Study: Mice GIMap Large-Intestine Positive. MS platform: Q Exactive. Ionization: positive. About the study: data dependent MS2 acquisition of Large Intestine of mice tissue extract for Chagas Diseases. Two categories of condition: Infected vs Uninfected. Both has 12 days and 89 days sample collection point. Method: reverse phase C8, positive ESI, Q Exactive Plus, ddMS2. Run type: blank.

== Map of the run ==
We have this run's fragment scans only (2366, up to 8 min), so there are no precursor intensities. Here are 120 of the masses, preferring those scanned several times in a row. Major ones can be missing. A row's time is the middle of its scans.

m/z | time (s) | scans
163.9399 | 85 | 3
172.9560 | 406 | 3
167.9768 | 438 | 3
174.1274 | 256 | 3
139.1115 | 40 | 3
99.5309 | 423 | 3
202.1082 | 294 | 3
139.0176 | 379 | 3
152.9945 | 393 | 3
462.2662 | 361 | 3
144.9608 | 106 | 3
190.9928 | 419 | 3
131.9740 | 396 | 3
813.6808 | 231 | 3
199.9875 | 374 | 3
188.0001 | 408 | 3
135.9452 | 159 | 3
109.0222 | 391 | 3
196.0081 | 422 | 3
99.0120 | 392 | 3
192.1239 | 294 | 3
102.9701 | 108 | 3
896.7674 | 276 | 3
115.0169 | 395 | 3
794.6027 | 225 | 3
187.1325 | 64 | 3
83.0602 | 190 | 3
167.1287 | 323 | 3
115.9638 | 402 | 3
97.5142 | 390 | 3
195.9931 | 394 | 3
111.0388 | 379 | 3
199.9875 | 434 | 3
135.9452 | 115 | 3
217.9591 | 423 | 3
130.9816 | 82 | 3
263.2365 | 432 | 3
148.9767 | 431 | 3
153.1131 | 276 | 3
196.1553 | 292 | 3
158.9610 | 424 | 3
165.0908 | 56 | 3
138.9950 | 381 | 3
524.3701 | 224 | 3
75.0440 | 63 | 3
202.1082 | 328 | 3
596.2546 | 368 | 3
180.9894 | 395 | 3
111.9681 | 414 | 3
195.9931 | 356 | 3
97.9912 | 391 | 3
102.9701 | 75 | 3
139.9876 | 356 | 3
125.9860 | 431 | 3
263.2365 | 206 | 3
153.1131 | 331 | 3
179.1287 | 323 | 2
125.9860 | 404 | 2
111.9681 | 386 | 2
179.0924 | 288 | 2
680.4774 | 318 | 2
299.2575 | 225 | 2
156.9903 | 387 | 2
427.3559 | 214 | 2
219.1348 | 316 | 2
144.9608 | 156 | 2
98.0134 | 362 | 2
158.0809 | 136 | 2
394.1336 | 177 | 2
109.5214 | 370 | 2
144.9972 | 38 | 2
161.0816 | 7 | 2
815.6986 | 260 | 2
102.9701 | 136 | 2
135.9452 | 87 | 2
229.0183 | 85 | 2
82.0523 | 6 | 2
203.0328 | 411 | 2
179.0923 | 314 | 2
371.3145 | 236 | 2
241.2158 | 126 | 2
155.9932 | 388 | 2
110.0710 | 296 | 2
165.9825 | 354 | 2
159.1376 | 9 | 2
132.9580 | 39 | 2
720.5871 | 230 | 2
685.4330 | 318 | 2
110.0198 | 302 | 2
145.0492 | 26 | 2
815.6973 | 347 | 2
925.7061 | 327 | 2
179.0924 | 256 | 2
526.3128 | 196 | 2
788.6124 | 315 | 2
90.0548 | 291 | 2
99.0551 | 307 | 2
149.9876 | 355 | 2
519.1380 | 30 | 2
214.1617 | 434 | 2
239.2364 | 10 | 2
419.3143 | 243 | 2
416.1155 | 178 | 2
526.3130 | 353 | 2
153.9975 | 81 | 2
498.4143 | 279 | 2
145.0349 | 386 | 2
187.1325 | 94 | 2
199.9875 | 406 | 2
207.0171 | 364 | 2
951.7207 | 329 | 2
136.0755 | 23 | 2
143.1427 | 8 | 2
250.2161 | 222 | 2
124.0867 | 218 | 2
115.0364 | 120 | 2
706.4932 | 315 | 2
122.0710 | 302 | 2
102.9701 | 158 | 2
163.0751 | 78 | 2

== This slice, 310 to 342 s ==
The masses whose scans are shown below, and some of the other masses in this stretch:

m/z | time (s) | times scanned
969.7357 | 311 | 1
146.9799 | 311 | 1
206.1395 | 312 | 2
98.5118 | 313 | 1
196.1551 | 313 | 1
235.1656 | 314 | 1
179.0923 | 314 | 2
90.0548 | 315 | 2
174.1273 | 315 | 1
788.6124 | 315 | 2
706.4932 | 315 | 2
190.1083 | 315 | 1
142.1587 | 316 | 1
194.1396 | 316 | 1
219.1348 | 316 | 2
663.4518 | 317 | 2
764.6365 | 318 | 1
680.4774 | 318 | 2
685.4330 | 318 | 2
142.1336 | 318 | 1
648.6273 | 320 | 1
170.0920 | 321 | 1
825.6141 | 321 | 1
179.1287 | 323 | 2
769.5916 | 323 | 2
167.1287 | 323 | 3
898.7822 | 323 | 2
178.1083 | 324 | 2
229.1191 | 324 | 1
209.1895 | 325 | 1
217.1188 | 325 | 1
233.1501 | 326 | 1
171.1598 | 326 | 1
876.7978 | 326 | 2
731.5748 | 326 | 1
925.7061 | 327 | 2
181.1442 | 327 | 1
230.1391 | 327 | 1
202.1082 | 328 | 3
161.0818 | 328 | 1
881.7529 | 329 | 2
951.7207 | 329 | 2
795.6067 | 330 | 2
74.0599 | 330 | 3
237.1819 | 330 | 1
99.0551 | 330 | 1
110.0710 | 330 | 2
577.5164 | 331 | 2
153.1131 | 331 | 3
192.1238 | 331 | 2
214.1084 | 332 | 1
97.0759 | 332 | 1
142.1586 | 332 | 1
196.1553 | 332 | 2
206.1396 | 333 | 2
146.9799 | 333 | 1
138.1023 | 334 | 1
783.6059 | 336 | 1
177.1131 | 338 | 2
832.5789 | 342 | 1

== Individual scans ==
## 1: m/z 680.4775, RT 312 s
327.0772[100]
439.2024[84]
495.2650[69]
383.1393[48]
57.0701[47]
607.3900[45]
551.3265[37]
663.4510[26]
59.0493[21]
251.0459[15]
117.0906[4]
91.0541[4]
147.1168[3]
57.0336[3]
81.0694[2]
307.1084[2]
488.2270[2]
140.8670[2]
Likely Tris(2,4-di-tert-butylphenyl)phosphate, CC(C)(C)c1ccc(OP(=O)(Oc2ccc(C(C)(C)C)cc2C(C)(C)C)Oc2ccc(C(C)(C)C)cc2C(C)(C)C)c(C(C)(C)C)c1 (C42H63O4P, [M+NH4]+). Confidence 0.72.
Fragment ions: 57.0701: C4H9+ from *C(C)(C)C | 59.0493: C3H7O+ | 251.0459: C12H12O4P+ | 327.0772: C18H16O4P+ | 383.1393: C22H24O4P+ | 439.2024: C26H32O4P+ | 495.2650: C30H40O4P+ | 551.3265: C34H48O4P+ | 607.3900: C38H56O4P+ loss of C4H11N | 663.4510: C42H64O4P+ loss of NH3
Ranked candidates for C42H63O4P [M+NH4]+: Tris(2,4-di-tert-butylphenyl)phosphate, CC(C)(C)c1ccc(OP(=O)(Oc2ccc(C(C)(C)C)cc2C(C)(C)C)Oc2ccc(C(C)(C)C)cc2C(C)(C)C)c(C(C)(C)C)c1 72% | not listed 28%

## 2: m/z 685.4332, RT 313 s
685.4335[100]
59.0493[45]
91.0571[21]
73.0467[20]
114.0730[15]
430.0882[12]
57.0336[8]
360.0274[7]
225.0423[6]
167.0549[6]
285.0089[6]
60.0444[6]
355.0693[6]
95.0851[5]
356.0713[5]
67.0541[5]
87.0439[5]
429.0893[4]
Comes out with scan 1, and the two masses fit one molecule, C42H63O4P, as [M+NH4]+ there and [M+Na]+ here. So this ion is probably C42H63NaO4P+.

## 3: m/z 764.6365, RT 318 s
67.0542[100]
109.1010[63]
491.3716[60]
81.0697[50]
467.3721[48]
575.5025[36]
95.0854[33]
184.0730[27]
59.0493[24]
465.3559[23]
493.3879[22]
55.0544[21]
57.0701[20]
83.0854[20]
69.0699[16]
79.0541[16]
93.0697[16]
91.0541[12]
Low-mass fragments fit 109.1010 C8H13+, 95.0854 C7H11+, 93.0697 C7H9+, 91.0541 C7H7+, 83.0854 C6H11+, 81.0697 C6H9+, 79.0541 C6H7+, 69.0699 C5H9+, 67.0542 C5H7+, 59.0493 C3H7O+, 57.0701 C4H9+, 55.0544 C4H7+.

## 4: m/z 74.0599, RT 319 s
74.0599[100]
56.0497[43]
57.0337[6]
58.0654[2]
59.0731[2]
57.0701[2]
[M+H]+ of C3H7NO; best candidate, uncertain: Aminoacetone, CC(=O)CN. Confidence 0.52.
Fragment ions: 56.0497: C3H6N+ loss of H2O | 57.0337: C3H5O+ loss of NH3 | 74.0599: precursor
Ranked candidates for C3H7NO [M+H]+: Aminoacetone, CC(=O)CN 52% | not listed 48%

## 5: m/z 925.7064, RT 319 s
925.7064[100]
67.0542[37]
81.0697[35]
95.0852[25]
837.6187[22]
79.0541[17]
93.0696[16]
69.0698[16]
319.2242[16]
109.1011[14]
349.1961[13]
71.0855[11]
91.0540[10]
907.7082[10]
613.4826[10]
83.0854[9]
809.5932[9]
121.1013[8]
Low-mass fragments fit 121.1013 C9H13+, 109.1011 C8H13+, 95.0852 C7H11+, 93.0696 C7H9+, 91.0540 C7H7+, 83.0854 C6H11+, 81.0697 C6H9+, 79.0541 C6H7+, 71.0855 C5H11+, 69.0698 C5H9+, 67.0542 C5H7+. Often a marker: 91.0540 (benzyl or tropylium); isomers are possible.

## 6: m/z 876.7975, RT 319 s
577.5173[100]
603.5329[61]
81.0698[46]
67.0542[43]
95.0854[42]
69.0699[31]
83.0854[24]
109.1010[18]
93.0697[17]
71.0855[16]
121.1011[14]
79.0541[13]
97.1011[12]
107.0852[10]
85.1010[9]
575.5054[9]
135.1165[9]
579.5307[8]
[M+NH4]+ of TG 52:2, C55H102O6 (rule-based lipid annotation). Only the total of carbons and double bonds is known.
Fragment ions: 67.0542: C5H7+ | 69.0699: C5H9+ | 71.0855: C5H11+ | 79.0541: C6H7+ | 81.0698: C6H9+ | 83.0854: C6H11+ | 85.1010: C6H13+ | 93.0697: C7H9+ | 95.0854: C7H11+ | 97.1011: C7H13+ | 107.0852: C8H11+ | 109.1010: C8H13+ | 121.1011: C9H13+ | 135.1165: C10H15+ | 577.5173: C37H69O4+ | 603.5329: C39H71O4+

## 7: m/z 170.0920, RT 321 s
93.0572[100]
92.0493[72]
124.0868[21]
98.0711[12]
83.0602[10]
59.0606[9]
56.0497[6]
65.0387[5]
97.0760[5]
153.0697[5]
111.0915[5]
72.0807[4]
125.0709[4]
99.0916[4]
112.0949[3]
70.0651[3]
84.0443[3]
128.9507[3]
Ranked ion formulas (unconfirmed): C7H12N3O2+ 0.83. Top candidate: [M+H]+ of C7H11N3O2. Assuming C7H12N3O2+: fragments: 125.0709 C6H9N2O+, 124.0868 C6H10N3+, 111.0915 C6H11N2+, 99.0916 C5H11N2+, 98.0711 C4H8N3+, 97.0760 C5H9N2+, 92.0493 C6H6N+, 83.0602 C4H7N2+, 72.0807 C4H10N+, 65.0387 C5H5+, 59.0606 C2H7N2+, 56.0497 C3H6N+. Mass differences fit CH2O2 to 124.0868.

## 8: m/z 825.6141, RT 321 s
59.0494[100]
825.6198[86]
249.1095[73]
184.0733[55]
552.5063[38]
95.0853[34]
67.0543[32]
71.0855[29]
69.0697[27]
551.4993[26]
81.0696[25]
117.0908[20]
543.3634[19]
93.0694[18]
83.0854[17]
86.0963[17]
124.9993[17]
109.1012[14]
Low-mass fragments fit 117.0908 C6H13O2+, 109.1012 C8H13+, 95.0853 C7H11+, 93.0694 C7H9+, 86.0963 C5H12N+, 83.0854 C6H11+, 81.0696 C6H9+, 71.0855 C5H11+, 69.0697 C5H9+, 67.0543 C5H7+, 59.0494 C3H7O+.

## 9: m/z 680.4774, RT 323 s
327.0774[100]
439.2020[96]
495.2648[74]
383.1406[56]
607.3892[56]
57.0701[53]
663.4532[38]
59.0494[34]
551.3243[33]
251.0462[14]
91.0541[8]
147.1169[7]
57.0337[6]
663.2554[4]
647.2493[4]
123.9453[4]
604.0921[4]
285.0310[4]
Likely Tris(2,4-di-tert-butylphenyl)phosphate, CC(C)(C)c1ccc(OP(=O)(Oc2ccc(C(C)(C)C)cc2C(C)(C)C)Oc2ccc(C(C)(C)C)cc2C(C)(C)C)c(C(C)(C)C)c1 (C42H63O4P, [M+NH4]+). Confidence 0.71.
Fragment ions: 57.0337: C3H5O+ | 57.0701: C4H9+ from *C(C)(C)C | 59.0494: C3H7O+ | 91.0541: C7H7+ | 147.1169: C11H15+ | 251.0462: C12H12O4P+ | 327.0774: C18H16O4P+ | 383.1406: C22H24O4P+ | 439.2020: C26H32O4P+ | 495.2648: C30H40O4P+ | 607.3892: C38H56O4P+ loss of C4H11N | 663.4532: C42H64O4P+ loss of NH3
Ranked candidates for C42H63O4P [M+NH4]+: Tris(2,4-di-tert-butylphenyl)phosphate, CC(C)(C)c1ccc(OP(=O)(Oc2ccc(C(C)(C)C)cc2C(C)(C)C)Oc2ccc(C(C)(C)C)cc2C(C)(C)C)c(C(C)(C)C)c1 71% | not listed 29%

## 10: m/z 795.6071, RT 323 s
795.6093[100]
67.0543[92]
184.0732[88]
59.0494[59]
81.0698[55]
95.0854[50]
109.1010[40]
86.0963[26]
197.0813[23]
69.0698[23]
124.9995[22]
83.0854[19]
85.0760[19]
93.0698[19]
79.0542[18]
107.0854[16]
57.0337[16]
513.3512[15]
Tentatively the lipid PC O-38:5 (C46H84NO7P, [M+H]+). What was isolated is the M+1 isotope of that ion. Confidence 0.64.

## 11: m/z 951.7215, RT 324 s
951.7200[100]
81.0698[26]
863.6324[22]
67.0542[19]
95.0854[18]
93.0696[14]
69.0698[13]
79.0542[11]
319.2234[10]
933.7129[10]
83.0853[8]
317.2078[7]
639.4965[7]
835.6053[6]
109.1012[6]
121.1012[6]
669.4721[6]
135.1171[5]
Tentative composition C57H100NaO9+. Another ion of the same compound would help confirm this. Confidence 0.56.
Fragment ions: 67.0542: C5H7+ | 69.0698: C5H9+ | 79.0542: C6H7+ | 81.0698: C6H9+ | 83.0853: C6H11+ | 93.0696: C7H9+ | 95.0854: C7H11+ | 109.1012: C8H13+ | 121.1012: C9H13+ | 135.1171: C10H15+ | 317.2078: C18H30NaO3+ | 319.2234: C18H32NaO3+ | 669.4721: C41H65O7+ | 835.6053: C50H84NaO8+ | 863.6324: C52H88NaO8+ loss of C5H12O | 933.7129: C57H98NaO8+ loss of H2O | 951.7200: precursor

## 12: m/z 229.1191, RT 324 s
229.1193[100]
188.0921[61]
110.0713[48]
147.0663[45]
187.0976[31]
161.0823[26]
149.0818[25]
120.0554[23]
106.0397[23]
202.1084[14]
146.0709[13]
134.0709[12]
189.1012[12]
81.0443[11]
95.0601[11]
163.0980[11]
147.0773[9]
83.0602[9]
Tentative composition C11H13N6+. Confidence 0.51.
Fragment ions: 81.0443: C4H5N2+ | 83.0602: C4H7N2+ | 95.0601: C5H7N2+ | 106.0397: C5H4N3+ | 110.0713: C5H8N3+ | 120.0554: C6H6N3+ | 134.0709: C7H8N3+ loss of C4H5N3 | 146.0709: C8H8N3+ loss of C3H5N3 | 147.0663: C7H7N4+ loss of C4H6N2 | 149.0818: C7H9N4+ loss of C4H4N2 | 161.0823: C8H9N4+ loss of C3H4N2 | 163.0980: C8H11N4+ loss of C3H2N2 | 187.0976: C10H11N4+ loss of CH2N2 | 188.0921: C9H10N5+ loss of C2H3N | 189.1012: C9H11N5+• | 202.1084: C10H12N5+ loss of HCN | 229.1193: precursor

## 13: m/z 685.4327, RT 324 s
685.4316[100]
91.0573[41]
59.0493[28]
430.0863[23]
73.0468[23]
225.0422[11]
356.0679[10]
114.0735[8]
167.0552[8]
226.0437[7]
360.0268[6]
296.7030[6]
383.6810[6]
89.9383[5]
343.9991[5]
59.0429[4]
Elutes with scan 1, and together they fit one molecule, C42H63O4P, as [M+NH4]+ there and [M+Na]+ here. That would make the ion C42H63NaO4P+.

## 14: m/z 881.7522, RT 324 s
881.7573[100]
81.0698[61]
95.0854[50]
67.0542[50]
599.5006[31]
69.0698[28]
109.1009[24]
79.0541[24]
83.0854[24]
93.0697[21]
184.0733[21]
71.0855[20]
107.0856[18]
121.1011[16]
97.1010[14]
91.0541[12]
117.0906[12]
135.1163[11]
Elutes with scan 6, and together they fit one molecule, C55H102O6, as [M+NH4]+ there and [M+Na]+ here. Going by this scan only: Low-mass fragments fit 135.1163 C10H15+, 121.1011 C9H13+, 117.0906 C6H13O2+, 109.1009 C8H13+, 107.0856 C8H11+, 97.1010 C7H13+, 95.0854 C7H11+, 93.0697 C7H9+, 91.0541 C7H7+, 83.0854 C6H11+, 81.0698 C6H9+, 79.0541 C6H7+, 71.0855 C5H11+, 69.0698 C5H9+, 67.0542 C5H7+. Often a marker: 91.0541 (benzyl or tropylium); isomers are possible.

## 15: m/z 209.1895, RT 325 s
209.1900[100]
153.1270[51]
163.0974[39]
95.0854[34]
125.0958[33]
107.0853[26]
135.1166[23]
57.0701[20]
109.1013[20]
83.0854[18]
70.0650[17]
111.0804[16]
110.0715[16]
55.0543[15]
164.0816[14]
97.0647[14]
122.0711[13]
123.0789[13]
Mass differences fit C4H8 to 153.1270. Low-mass fragments fit 153.1270 C10H17O+, 135.1166 C10H15+, 125.0958 C8H13O+, 111.0804 C7H11O+, 109.1013 C8H13+, 107.0853 C8H11+, 97.0647 C6H9O+, 95.0854 C7H11+, 83.0854 C6H11+, 57.0701 C4H9+, 55.0543 C4H7+.

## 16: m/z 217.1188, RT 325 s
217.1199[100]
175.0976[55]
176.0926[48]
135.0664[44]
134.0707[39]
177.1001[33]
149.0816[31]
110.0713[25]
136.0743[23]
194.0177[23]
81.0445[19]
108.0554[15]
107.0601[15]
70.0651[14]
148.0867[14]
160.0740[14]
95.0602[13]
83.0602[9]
Tentative composition C10H13N6+. Confidence 0.77.
Fragment ions: 70.0651: C4H8N+ | 81.0445: C4H5N2+ | 83.0602: C4H7N2+ | 95.0602: C5H7N2+ | 107.0601: C6H7N2+ | 108.0554: C5H6N3+ | 110.0713: C5H8N3+ | 134.0707: C7H8N3+ loss of C3H5N3 | 135.0664: C6H7N4+ loss of C4H6N2 | 136.0743: C6H8N4+• | 148.0867: C8H10N3+ loss of C2H3N3 | 149.0816: C7H9N4+ loss of C3H4N2 | 160.0740: C8H8N4+• | 175.0976: C9H11N4+ loss of CH2N2 | 176.0926: C8H10N5+ loss of C2H3N | 177.1001: C8H11N5+• | 217.1199: precursor

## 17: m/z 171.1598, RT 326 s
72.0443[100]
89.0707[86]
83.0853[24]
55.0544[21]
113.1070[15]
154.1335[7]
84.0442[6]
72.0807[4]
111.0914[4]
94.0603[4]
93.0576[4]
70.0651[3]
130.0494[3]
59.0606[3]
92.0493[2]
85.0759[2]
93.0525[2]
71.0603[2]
Tentative composition C8H19N4+. Another ion of the same compound would help confirm this.

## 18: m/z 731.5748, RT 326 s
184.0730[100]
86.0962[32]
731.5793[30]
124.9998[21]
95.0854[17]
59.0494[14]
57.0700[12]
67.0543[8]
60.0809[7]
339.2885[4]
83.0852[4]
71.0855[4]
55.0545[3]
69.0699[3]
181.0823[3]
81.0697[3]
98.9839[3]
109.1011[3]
Low-mass fragments fit 95.0854 C7H11+, 86.0962 C5H12N+, 67.0543 C5H7+, 60.0809 C3H10N+, 59.0494 C3H7O+, 57.0700 C4H9+.

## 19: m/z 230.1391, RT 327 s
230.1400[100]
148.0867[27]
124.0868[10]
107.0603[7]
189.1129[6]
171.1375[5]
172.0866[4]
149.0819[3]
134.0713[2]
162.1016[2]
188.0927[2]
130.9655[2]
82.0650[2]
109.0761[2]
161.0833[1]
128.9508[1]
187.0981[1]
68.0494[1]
[M+H]+ of C12H15N5; best candidate, uncertain: Cc1cc(Nc2cc(C)nc(C)n2)nc(C)n1. Confidence 0.59. Class: Diazines.
Fragment ions: 68.0494: C4H6N+ | 82.0650: C5H8N+ | 107.0603: C6H7N2+ | 109.0761: C6H9N2+ | 124.0868: C6H10N3+ | 134.0713: C7H8N3+ loss of C5H8N2 | 148.0867: C8H10N3+ loss of C4H6N2 | 149.0819: C7H9N4+ loss of C5H7N | 162.1016: C9H12N3+ loss of C3H4N2 | 172.0866: C10H10N3+ loss of C2H6N2 | 187.0981: C10H11N4+ loss of C2H5N | 188.0927: C9H10N5+ loss of C3H6 | 189.1129: C10H13N4+ loss of C2H3N | 230.1400: precursor
Ranked candidates for C12H15N5 [M+H]+: Cc1cc(Nc2cc(C)nc(C)n2)nc(C)n1 59% | Cc1cc(C)nc(Nc2nc(C)cc(C)n2)n1 5% | not listed 36%

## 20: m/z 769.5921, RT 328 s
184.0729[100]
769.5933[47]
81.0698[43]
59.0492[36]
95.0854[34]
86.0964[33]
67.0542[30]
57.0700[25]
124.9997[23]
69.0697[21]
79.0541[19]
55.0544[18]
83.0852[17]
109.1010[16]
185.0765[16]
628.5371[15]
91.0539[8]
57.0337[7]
Probably PC O-36:4, C44H82NO7P, as [M+H]+. What was isolated is the M+1 isotope of that ion. Confidence 0.70.

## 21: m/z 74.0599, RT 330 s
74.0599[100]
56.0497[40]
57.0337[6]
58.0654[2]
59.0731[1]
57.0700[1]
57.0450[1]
[M+H]+ of C3H7NO; best candidate, uncertain: Aminoacetone, CC(=O)CN. Confidence 0.52.
Fragment ions: 56.0497: C3H6N+ loss of H2O | 57.0337: C3H5O+ loss of NH3 | 74.0599: precursor
Ranked candidates for C3H7NO [M+H]+: Aminoacetone, CC(=O)CN 52% | not listed 48%

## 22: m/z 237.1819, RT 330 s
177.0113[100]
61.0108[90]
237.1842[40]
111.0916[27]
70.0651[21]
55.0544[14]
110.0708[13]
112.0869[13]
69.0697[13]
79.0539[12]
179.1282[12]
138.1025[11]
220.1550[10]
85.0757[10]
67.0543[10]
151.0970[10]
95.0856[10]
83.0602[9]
Composition C11H21N6+; not identified further. Another ion of the same compound would help confirm this.

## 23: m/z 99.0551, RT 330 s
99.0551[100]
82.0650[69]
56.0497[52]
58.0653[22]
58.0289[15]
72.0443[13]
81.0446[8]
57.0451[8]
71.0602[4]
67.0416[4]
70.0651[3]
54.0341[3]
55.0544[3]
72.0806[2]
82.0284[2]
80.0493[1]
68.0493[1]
C4H7N2O+; most likely C4H6N2O as [M+H]+. No structure assigned. Confidence 0.87.
Fragment ions: 54.0341: C3H4N+ loss of CH3NO | 56.0497: C3H6N+ loss of HNCO | 57.0451: C2H5N2+ loss of C2H2O | 58.0289: C2H4NO+ loss of C2H3N | 71.0602: C3H7N2+ loss of CO | 72.0443: C3H6NO+ loss of HCN | 81.0446: C4H5N2+ loss of H2O | 99.0551: precursor

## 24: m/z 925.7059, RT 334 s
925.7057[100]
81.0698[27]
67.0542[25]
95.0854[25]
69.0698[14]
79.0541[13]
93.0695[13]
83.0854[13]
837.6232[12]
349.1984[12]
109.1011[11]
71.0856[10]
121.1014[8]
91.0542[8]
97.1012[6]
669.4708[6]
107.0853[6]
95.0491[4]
Low-mass fragments fit 121.1014 C9H13+, 109.1011 C8H13+, 107.0853 C8H11+, 97.1012 C7H13+, 95.0854 C7H11+, 95.0491 C6H7O+, 93.0695 C7H9+, 91.0542 C7H7+, 83.0854 C6H11+, 81.0698 C6H9+, 79.0541 C6H7+, 71.0856 C5H11+, 69.0698 C5H9+, 67.0542 C5H7+. Often a marker: 91.0542 (benzyl or tropylium); isomers are possible.

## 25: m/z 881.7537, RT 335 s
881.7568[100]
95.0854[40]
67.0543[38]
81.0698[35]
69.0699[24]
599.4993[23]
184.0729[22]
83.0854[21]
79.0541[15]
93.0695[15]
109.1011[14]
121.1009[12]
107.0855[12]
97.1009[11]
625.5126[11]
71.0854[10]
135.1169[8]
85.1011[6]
This mass peaks at the same time as that of scan 6, and together they fit one molecule, C55H102O6, as [M+NH4]+ there and [M+Na]+ here. Going by this scan only: Low-mass fragments fit 135.1169 C10H15+, 121.1009 C9H13+, 109.1011 C8H13+, 107.0855 C8H11+, 97.1009 C7H13+, 95.0854 C7H11+, 93.0695 C7H9+, 85.1011 C6H13+, 83.0854 C6H11+, 81.0698 C6H9+, 79.0541 C6H7+, 71.0854 C5H11+, 69.0699 C5H9+, 67.0543 C5H7+.

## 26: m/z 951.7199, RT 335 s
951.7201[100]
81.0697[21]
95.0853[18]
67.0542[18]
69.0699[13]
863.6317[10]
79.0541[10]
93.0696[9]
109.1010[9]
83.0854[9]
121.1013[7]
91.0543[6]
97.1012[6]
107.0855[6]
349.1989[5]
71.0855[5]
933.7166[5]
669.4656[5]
Low-mass fragments fit 121.1013 C9H13+, 109.1010 C8H13+, 107.0855 C8H11+, 97.1012 C7H13+, 95.0853 C7H11+, 93.0696 C7H9+, 91.0543 C7H7+, 83.0854 C6H11+, 81.0697 C6H9+, 79.0541 C6H7+, 71.0855 C5H11+, 69.0699 C5H9+, 67.0542 C5H7+. Often a marker: 91.0543 (benzyl or tropylium); isomers are possible.

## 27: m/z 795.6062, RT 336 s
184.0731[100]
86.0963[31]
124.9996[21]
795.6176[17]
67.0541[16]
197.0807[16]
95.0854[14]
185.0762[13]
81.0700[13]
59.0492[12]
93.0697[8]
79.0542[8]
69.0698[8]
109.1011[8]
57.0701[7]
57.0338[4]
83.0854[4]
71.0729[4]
Low-mass fragments fit 109.1011 C8H13+, 95.0854 C7H11+, 93.0697 C7H9+, 86.0963 C5H12N+, 81.0700 C6H9+, 79.0542 C6H7+, 69.0698 C5H9+, 67.0541 C5H7+, 59.0492 C3H7O+, 57.0701 C4H9+.

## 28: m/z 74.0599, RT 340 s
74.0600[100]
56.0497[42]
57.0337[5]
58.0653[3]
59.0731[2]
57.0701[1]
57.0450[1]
[M+H]+ of C3H7NO; best candidate, uncertain: Aminoacetone, CC(=O)CN. Confidence 0.51.
Fragment ions: 56.0497: C3H6N+ loss of H2O | 57.0337: C3H5O+ loss of NH3 | 74.0600: precursor
Ranked candidates for C3H7NO [M+H]+: Aminoacetone, CC(=O)CN 51% | not listed 49%

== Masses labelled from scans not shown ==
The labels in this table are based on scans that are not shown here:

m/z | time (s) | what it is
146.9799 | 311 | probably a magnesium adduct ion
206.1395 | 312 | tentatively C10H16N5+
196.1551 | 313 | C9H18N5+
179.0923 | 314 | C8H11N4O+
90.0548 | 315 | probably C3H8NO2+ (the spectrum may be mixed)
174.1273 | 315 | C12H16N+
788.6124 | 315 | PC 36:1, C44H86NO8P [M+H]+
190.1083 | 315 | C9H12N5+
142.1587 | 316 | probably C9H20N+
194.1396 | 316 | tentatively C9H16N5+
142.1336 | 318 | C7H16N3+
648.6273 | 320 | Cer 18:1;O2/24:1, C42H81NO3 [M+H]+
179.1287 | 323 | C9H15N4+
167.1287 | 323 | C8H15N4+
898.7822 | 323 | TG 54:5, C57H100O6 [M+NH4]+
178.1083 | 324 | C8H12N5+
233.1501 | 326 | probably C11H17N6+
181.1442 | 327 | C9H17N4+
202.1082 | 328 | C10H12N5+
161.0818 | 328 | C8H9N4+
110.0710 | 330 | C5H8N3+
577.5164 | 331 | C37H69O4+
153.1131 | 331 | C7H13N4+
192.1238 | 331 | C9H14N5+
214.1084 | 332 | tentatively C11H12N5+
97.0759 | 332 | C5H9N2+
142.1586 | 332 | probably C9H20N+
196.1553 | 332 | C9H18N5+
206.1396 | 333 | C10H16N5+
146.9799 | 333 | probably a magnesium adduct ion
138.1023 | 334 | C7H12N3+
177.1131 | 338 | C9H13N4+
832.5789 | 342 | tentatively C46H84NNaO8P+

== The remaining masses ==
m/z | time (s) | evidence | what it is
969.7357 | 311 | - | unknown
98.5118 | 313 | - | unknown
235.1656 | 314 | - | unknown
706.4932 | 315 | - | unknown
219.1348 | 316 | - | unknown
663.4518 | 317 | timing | probably [M+H]+ of the molecule that gives 680.4774 (likely Tris(2,4-di-tert-butylphenyl)phosphate), usually a lab contaminant
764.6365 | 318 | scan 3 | unknown
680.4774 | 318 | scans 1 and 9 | likely Tris(2,4-di-tert-butylphenyl)phosphate, C42H63O4P [M+NH4]+, usually a lab contaminant
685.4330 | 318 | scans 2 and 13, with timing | probably [M+Na]+ of the molecule that gives 680.4774 (likely Tris(2,4-di-tert-butylphenyl)phosphate), usually a lab contaminant
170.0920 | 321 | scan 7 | unknown
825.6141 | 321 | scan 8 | unknown
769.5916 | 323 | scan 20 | perhaps an isotope peak of C44H83NO7P+
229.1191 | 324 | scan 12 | tentatively C11H13N6+
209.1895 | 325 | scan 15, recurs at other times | unknown (perhaps background, or a peak's tail)
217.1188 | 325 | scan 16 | tentatively C10H13N6+
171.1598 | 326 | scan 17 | tentatively C8H19N4+
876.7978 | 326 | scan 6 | TG 52:2, C55H102O6 [M+NH4]+
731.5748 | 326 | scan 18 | unknown
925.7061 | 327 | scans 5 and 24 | unknown
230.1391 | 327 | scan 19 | tentatively Cc1cc(Nc2cc(C)nc(C)n2)nc(C)n1, C12H15N5 [M+H]+
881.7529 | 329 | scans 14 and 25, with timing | probably [M+Na]+ of the molecule that gives 876.7978 (TG 52:2)
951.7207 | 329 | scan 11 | tentatively C57H100NaO9+
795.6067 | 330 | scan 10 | perhaps an isotope peak of C46H85NO7P+
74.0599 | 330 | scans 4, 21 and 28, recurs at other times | tentatively Aminoacetone, C3H7NO [M+H]+ (perhaps background, or a peak's tail)
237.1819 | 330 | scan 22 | probably C11H21N6+
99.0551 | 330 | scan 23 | probably C4H6N2O [M+H]+
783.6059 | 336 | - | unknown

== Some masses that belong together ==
- At 318 s, 3 masses probably come from one molecule, likely Tris(2,4-di-tert-butylphenyl)phosphate (C42H63O4P), usually a lab contaminant: 680.4774 [M+NH4]+, 663.4518 [M+H]+ and 685.4330 [M+Na]+.
- At 326 s, 2 masses probably come from one molecule, TG 52:2 (C55H102O6): 876.7978 [M+NH4]+ and 881.7529 [M+Na]+.